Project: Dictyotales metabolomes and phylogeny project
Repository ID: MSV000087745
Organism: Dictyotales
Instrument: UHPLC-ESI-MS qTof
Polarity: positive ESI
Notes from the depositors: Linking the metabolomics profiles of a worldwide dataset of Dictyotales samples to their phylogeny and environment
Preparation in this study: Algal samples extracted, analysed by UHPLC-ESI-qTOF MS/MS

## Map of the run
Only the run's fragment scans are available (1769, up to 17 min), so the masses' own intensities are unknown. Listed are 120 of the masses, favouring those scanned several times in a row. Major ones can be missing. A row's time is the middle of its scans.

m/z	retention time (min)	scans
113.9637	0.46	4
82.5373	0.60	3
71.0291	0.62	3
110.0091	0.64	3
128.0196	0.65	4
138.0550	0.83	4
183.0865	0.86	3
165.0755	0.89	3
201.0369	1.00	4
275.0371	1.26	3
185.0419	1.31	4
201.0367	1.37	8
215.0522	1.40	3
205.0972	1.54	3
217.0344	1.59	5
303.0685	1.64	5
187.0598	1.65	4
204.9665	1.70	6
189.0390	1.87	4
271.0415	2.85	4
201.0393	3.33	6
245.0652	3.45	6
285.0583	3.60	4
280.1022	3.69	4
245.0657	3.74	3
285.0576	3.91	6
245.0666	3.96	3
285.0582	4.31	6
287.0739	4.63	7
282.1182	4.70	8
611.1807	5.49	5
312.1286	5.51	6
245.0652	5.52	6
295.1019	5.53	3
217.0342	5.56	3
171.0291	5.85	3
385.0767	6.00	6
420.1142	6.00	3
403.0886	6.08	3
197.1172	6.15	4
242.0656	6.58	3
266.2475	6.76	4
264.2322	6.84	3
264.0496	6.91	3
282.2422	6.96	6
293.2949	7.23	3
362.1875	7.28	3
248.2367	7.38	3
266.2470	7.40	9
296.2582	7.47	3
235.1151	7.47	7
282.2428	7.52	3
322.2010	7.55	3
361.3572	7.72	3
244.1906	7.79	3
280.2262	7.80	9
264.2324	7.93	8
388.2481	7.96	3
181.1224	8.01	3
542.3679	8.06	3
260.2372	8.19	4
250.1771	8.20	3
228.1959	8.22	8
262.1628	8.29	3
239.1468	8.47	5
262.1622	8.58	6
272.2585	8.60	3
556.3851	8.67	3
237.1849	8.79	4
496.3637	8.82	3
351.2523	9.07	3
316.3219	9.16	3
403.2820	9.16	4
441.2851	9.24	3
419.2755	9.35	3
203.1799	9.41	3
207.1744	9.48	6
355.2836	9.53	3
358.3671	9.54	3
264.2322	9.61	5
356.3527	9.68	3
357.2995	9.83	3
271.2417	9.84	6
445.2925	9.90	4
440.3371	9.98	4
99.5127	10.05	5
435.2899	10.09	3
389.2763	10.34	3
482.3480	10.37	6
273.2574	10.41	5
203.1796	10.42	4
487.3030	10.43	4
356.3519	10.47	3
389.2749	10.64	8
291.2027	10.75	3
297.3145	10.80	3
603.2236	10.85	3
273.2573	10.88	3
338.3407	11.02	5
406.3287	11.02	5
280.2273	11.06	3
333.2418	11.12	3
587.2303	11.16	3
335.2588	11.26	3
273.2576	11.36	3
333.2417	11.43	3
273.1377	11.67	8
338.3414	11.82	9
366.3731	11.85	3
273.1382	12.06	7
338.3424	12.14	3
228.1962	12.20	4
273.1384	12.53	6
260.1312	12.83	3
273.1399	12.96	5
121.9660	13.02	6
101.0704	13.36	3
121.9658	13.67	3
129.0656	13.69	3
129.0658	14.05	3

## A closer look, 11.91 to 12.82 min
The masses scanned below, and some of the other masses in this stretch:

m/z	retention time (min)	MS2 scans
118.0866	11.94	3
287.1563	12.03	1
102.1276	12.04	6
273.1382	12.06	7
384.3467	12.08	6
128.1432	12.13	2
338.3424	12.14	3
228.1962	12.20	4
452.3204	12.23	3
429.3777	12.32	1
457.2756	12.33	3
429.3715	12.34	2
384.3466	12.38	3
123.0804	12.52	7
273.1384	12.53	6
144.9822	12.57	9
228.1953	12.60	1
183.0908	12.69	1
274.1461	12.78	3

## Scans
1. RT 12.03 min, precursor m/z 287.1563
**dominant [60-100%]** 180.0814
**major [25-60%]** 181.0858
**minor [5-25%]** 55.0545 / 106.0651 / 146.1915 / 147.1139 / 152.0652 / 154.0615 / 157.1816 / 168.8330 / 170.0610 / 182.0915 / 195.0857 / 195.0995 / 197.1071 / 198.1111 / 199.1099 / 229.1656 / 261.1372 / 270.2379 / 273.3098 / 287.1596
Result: Low-mass fragments fit 106.0651 C7H8N+, 55.0545 C4H7+. No formula scored well. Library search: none.

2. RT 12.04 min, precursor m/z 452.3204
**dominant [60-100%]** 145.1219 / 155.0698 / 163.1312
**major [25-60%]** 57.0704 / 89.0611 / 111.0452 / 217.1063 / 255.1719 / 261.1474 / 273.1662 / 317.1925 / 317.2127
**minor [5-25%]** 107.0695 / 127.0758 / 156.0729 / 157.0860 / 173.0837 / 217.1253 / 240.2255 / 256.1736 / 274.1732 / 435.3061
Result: Best ion formula, uncertain: C22H46NO8+. This scan alone may not settle the call.

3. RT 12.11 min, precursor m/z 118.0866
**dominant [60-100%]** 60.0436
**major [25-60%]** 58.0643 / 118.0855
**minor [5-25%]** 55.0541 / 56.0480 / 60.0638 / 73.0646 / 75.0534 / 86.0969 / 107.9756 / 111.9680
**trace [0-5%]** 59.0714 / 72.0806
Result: Composition C5H12NO2+; not identified further.
Assigned peaks: m/z 118.0855 C5H12NO2+ precursor | m/z 73.0646 C4H9O+ (loss of CH3NO) | m/z 72.0806 C4H10N+ (loss of CH2O2) | m/z 60.0436 C2H6NO+ (loss of C3H6O) | m/z 58.0643 C3H8N+ (loss of C2H4O2) | m/z 55.0541 C4H7+ (loss of CH5NO2)

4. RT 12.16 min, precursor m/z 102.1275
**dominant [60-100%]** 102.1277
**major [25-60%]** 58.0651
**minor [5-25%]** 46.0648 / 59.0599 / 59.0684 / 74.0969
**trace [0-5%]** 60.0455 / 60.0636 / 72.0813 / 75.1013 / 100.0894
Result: [M+H]+ of C6H15N; best candidate, uncertain: Triethylamine, CCN(CC)CC. This spectrum alone may not be enough to confirm it.
Assigned peaks: m/z 102.1277 C6H16N+ precursor | m/z 74.0969 C4H12N+ (loss of C2H4) | m/z 72.0813 C4H10N+ (loss of C2H6) | m/z 58.0651 C3H8N+ (loss of C3H8) | m/z 46.0648 C2H8N+ (loss of C4H8)
Chance of each structure for C6H15N [M+H]+: Triethylamine, CCN(CC)CC: 0.57 | none of these: 0.43

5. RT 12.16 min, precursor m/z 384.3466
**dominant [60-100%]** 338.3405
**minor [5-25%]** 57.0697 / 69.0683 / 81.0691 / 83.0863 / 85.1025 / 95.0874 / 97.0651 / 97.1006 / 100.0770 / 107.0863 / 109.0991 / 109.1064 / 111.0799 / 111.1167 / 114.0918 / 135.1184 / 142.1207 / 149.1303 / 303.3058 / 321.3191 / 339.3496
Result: C23H46NO3+; most likely C23H45NO3 as [M+H]+. No structure assigned.
Assigned peaks: m/z 338.3405 C22H44NO+ (loss of CH2O2) | m/z 303.3058 C22H39+ | m/z 114.0918 C6H12NO+ | m/z 111.1167 C8H15+ | m/z 111.0799 C7H11O+ | m/z 97.1006 C7H13+ | m/z 97.0651 C6H9O+ | m/z 83.0863 C6H11+ | m/z 81.0691 C6H9+ | m/z 57.0697 C4H9+

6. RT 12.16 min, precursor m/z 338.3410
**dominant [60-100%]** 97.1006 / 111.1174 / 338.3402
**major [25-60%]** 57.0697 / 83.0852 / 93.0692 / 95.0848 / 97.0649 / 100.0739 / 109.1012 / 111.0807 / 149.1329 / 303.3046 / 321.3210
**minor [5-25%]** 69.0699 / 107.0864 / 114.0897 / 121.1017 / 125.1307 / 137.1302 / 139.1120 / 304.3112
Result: C22H44NO+; most likely C22H43NO as [M+H]+. No structure assigned.
Assigned peaks: m/z 338.3402 C22H44NO+ precursor | m/z 303.3046 C22H39+ (loss of H2O + NH3) | m/z 149.1329 C11H17+ | m/z 139.1120 C9H15O+ (loss of C13H29N) | m/z 121.1017 C9H13+ | m/z 111.1174 C8H15+ | m/z 111.0807 C7H11O+ | m/z 109.1012 C8H13+ | m/z 97.1006 C7H13+ | m/z 97.0649 C6H9O+ | m/z 95.0848 C7H11+ | m/z 93.0692 C7H9+ | m/z 83.0852 C6H11+ | m/z 69.0699 C5H9+ | m/z 57.0697 C4H9+

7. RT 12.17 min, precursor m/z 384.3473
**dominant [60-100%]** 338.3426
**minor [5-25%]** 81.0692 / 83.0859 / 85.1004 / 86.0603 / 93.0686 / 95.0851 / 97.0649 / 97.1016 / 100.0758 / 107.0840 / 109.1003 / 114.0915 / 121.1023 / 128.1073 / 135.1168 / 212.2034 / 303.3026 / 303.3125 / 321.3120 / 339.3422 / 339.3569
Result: C23H46NO3+; most likely C23H45NO3 as [M+H]+. No structure assigned.
Assigned peaks: m/z 338.3426 C22H44NO+ (loss of CH2O2) | m/z 303.3026 C22H39+ | m/z 135.1168 C10H15+ | m/z 128.1073 C7H14NO+ | m/z 114.0915 C6H12NO+ | m/z 109.1003 C8H13+ | m/z 100.0758 C5H10NO+ | m/z 97.1016 C7H13+ | m/z 97.0649 C6H9O+ | m/z 95.0851 C7H11+ | m/z 86.0603 C4H8NO+ | m/z 85.1004 C6H13+ | m/z 83.0859 C6H11+ | m/z 81.0692 C6H9+

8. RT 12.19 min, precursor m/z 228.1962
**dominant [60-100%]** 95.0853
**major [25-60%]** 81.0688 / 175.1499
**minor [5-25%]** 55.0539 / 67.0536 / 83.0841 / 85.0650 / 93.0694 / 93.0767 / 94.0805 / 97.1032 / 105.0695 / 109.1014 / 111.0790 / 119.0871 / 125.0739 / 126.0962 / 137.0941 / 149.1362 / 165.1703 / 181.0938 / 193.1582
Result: Composition C13H26NO2+; not identified further.
Assigned peaks: m/z 193.1582 C13H21O+ (loss of H2O + NH3) | m/z 109.1014 C8H13+ (loss of C5H13NO2) | m/z 105.0695 C8H9+ | m/z 95.0853 C7H11+ (loss of C6H15NO2) | m/z 93.0694 C7H9+ | m/z 85.0650 C5H9O+ (loss of C8H17NO) | m/z 81.0688 C6H9+ (loss of C7H17NO2) | m/z 67.0536 C5H7+ (loss of C8H19NO2) | m/z 55.0539 C4H7+ (loss of C9H19NO2)

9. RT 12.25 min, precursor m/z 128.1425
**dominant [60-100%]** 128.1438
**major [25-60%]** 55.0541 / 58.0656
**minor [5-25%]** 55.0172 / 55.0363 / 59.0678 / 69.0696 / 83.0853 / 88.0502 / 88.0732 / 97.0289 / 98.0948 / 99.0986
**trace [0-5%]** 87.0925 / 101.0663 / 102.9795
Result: C8H18N+; most likely C8H17N as [M+H]+. No structure assigned.
Assigned peaks: m/z 128.1438 C8H18N+ precursor | m/z 83.0853 C6H11+ (loss of C2H7N) | m/z 69.0696 C5H9+ (loss of C3H9N) | m/z 58.0656 C3H8N+ (loss of C5H10) | m/z 55.0541 C4H7+ (loss of C4H11N)

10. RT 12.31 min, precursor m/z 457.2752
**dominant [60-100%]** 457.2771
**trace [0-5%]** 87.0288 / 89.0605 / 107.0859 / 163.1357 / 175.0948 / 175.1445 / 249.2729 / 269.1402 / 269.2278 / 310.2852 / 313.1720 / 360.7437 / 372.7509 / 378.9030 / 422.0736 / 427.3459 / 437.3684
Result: Best ion formula, uncertain: C22H42NaO8+. This ion alone may not settle the call.

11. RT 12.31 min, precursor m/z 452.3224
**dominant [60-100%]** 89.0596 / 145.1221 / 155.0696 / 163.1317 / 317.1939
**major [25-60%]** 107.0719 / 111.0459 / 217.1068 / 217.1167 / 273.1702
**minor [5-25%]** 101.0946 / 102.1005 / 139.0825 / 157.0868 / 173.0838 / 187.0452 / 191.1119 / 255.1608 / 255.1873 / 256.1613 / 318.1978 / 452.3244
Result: Composition C22H46NO8+; not identified further.
Assigned peaks: m/z 452.3244 C22H46NO8+ precursor | m/z 217.1068 C10H17O5+ | m/z 187.0452 C4H11O8+ | m/z 173.0838 C11H11NO+• | m/z 163.1317 C8H19O3+ | m/z 155.0696 C8H11O3+ | m/z 145.1221 C8H17O2+ | m/z 89.0596 C4H9O2+

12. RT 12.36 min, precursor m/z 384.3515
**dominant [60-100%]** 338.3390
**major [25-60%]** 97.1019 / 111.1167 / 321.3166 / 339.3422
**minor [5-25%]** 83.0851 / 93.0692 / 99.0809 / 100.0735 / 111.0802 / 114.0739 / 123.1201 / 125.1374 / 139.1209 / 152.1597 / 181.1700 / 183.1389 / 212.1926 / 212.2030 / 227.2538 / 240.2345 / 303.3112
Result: Low-mass fragments fit 111.1167 C8H15+, 99.0809 C6H11O+, 97.1019 C7H13+, 93.0692 C7H9+, 83.0851 C6H11+. No formula scored well. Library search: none.

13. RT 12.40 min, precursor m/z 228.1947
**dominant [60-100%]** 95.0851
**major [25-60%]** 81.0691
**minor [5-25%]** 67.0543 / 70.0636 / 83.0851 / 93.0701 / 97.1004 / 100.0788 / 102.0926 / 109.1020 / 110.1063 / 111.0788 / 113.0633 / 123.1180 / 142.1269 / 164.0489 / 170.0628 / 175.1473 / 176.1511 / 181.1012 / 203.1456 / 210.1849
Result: Composition C13H26NO2+; not identified further.
Assigned peaks: m/z 210.1849 C13H24NO+ (loss of H2O) | m/z 175.1473 C13H19+ (loss of 2 H2O + NH3) | m/z 97.1004 C7H13+ (loss of C6H13NO2) | m/z 95.0851 C7H11+ (loss of C6H15NO2) | m/z 93.0701 C7H9+ | m/z 83.0851 C6H11+ (loss of C7H15NO2) | m/z 81.0691 C6H9+ (loss of C7H17NO2) | m/z 67.0543 C5H7+ (loss of C8H19NO2)

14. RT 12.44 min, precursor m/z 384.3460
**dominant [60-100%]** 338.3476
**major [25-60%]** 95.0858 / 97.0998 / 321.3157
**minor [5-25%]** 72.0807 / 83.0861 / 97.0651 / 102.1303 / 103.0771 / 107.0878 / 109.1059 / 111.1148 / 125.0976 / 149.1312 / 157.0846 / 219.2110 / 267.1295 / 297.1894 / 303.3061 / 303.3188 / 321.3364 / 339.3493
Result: Composition C23H46NO3+; not identified further. Much of the strong signal is not assigned to this ion.

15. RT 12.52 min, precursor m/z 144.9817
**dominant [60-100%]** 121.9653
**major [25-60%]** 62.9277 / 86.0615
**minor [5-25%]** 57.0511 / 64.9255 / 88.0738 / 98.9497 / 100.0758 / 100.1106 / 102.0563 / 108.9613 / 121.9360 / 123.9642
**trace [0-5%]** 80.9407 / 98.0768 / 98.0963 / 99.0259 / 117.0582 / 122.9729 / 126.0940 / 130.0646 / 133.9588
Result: Likely inorganic or metal-containing ion.

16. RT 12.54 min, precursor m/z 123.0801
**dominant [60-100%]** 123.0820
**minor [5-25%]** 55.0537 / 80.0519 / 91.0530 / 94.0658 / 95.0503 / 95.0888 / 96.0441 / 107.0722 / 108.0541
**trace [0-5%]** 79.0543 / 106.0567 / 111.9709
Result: Losses from the precursor: CH4O to 91.0530. Low-mass fragments fit 94.0658 C6H8N+, 79.0543 C6H7+, 55.0537 C4H7+. No formula scored well. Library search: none.

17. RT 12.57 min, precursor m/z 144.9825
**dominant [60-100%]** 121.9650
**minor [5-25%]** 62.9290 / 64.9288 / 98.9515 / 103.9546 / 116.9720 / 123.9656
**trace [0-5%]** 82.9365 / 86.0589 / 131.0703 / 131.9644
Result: Likely inorganic or metal-containing ion.

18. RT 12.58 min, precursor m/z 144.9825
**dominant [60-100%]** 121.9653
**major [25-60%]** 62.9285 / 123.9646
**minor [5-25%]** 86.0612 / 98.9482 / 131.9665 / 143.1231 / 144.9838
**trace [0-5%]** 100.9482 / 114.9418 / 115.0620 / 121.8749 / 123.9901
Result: Likely inorganic or metal-containing ion.

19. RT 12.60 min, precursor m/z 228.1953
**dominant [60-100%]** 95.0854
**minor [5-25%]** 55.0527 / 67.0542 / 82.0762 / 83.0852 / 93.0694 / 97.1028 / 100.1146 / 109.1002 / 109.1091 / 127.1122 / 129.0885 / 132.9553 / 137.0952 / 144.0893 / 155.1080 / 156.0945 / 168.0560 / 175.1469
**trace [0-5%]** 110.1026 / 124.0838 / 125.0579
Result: Composition C13H26NO2+; not identified further.
Assigned peaks: m/z 175.1469 C13H19+ (loss of 2 H2O + NH3) | m/z 127.1122 C8H15O+ (loss of C5H11NO) | m/z 109.1002 C8H13+ (loss of C5H13NO2) | m/z 95.0854 C7H11+ (loss of C6H15NO2) | m/z 93.0694 C7H9+ | m/z 83.0852 C6H11+ (loss of C7H15NO2) | m/z 67.0542 C5H7+ (loss of C8H19NO2)

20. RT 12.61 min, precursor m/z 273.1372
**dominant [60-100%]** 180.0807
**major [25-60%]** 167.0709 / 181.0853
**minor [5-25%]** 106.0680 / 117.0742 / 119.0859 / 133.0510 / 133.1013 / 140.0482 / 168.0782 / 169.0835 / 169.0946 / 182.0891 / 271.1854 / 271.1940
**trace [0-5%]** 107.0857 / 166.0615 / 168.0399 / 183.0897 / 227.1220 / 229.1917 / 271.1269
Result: Best ion formula, uncertain: C19H17N2+.

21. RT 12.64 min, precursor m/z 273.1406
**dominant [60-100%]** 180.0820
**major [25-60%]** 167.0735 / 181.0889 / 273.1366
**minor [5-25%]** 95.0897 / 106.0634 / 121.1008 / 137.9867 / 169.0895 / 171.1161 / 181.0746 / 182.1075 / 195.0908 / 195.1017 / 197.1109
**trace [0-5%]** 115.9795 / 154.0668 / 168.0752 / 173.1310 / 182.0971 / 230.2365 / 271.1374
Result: Low-mass fragments fit 171.1161 C13H15+, 121.1008 C9H13+. No formula scored well. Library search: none.

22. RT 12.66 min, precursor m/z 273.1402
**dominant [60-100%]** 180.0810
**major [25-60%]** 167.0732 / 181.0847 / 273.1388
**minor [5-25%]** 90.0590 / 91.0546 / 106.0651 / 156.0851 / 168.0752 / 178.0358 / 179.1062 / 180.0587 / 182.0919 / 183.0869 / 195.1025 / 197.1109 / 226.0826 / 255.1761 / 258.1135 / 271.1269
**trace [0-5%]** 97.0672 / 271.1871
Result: Low-mass fragments fit 106.0651 C7H8N+, 91.0546 C7H7+. No formula scored well. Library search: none.

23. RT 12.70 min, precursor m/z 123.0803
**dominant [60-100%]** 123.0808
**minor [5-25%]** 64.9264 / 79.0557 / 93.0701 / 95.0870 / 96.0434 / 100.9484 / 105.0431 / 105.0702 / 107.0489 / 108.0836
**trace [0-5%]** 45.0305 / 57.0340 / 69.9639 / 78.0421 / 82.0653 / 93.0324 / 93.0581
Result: Best ion formula, uncertain: C8H11O+.

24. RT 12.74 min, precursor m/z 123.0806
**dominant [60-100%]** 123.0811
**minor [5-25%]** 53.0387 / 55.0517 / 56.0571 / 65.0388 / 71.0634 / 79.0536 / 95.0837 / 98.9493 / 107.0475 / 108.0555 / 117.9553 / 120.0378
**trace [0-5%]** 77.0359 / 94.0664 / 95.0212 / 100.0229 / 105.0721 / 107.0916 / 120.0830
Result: Best ion formula, uncertain: C8H11O+.

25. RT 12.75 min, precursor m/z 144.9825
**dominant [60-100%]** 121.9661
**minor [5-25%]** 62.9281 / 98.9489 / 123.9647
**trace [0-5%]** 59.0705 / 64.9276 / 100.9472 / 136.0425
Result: Likely inorganic or metal-containing ion.

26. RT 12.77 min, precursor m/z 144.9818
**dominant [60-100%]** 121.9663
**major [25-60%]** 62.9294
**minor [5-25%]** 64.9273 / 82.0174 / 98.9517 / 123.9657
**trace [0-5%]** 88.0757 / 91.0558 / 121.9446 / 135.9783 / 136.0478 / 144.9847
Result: Likely inorganic or metal-containing ion.

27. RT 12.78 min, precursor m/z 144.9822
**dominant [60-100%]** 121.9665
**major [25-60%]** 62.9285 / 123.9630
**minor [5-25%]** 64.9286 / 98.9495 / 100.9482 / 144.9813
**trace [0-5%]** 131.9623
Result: Likely inorganic or metal-containing ion.

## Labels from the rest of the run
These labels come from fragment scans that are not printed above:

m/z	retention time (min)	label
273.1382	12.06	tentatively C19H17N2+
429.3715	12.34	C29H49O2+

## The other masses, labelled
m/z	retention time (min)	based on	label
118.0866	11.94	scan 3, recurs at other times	C5H12NO2+ (perhaps background, or a peak's tail)
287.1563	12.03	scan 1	no label
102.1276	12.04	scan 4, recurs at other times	tentatively Triethylamine, C6H15N [M+H]+, usually a lab contaminant (perhaps background, or a peak's tail)
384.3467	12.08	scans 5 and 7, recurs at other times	probably C23H45NO3 [M+H]+ (perhaps background, or a peak's tail)
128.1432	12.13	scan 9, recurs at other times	probably C8H17N [M+H]+ (perhaps background, or a peak's tail)
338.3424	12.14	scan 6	probably C22H43NO [M+H]+
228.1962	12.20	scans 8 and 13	C13H26NO2+
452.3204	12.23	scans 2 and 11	tentatively C22H46NO8+
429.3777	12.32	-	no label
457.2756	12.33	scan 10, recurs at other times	tentatively C22H42NaO8+ (perhaps background, or a peak's tail)
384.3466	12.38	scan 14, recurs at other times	probably C23H46NO3+ (the spectrum may be mixed) (perhaps background, or a peak's tail)
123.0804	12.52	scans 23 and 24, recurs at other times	tentatively C8H11O+ (perhaps background, or a peak's tail)
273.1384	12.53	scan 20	tentatively C19H17N2+
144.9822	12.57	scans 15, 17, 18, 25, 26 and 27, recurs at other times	probably an inorganic or metal-containing ion (perhaps background, or a peak's tail)
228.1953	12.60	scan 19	C13H26NO2+
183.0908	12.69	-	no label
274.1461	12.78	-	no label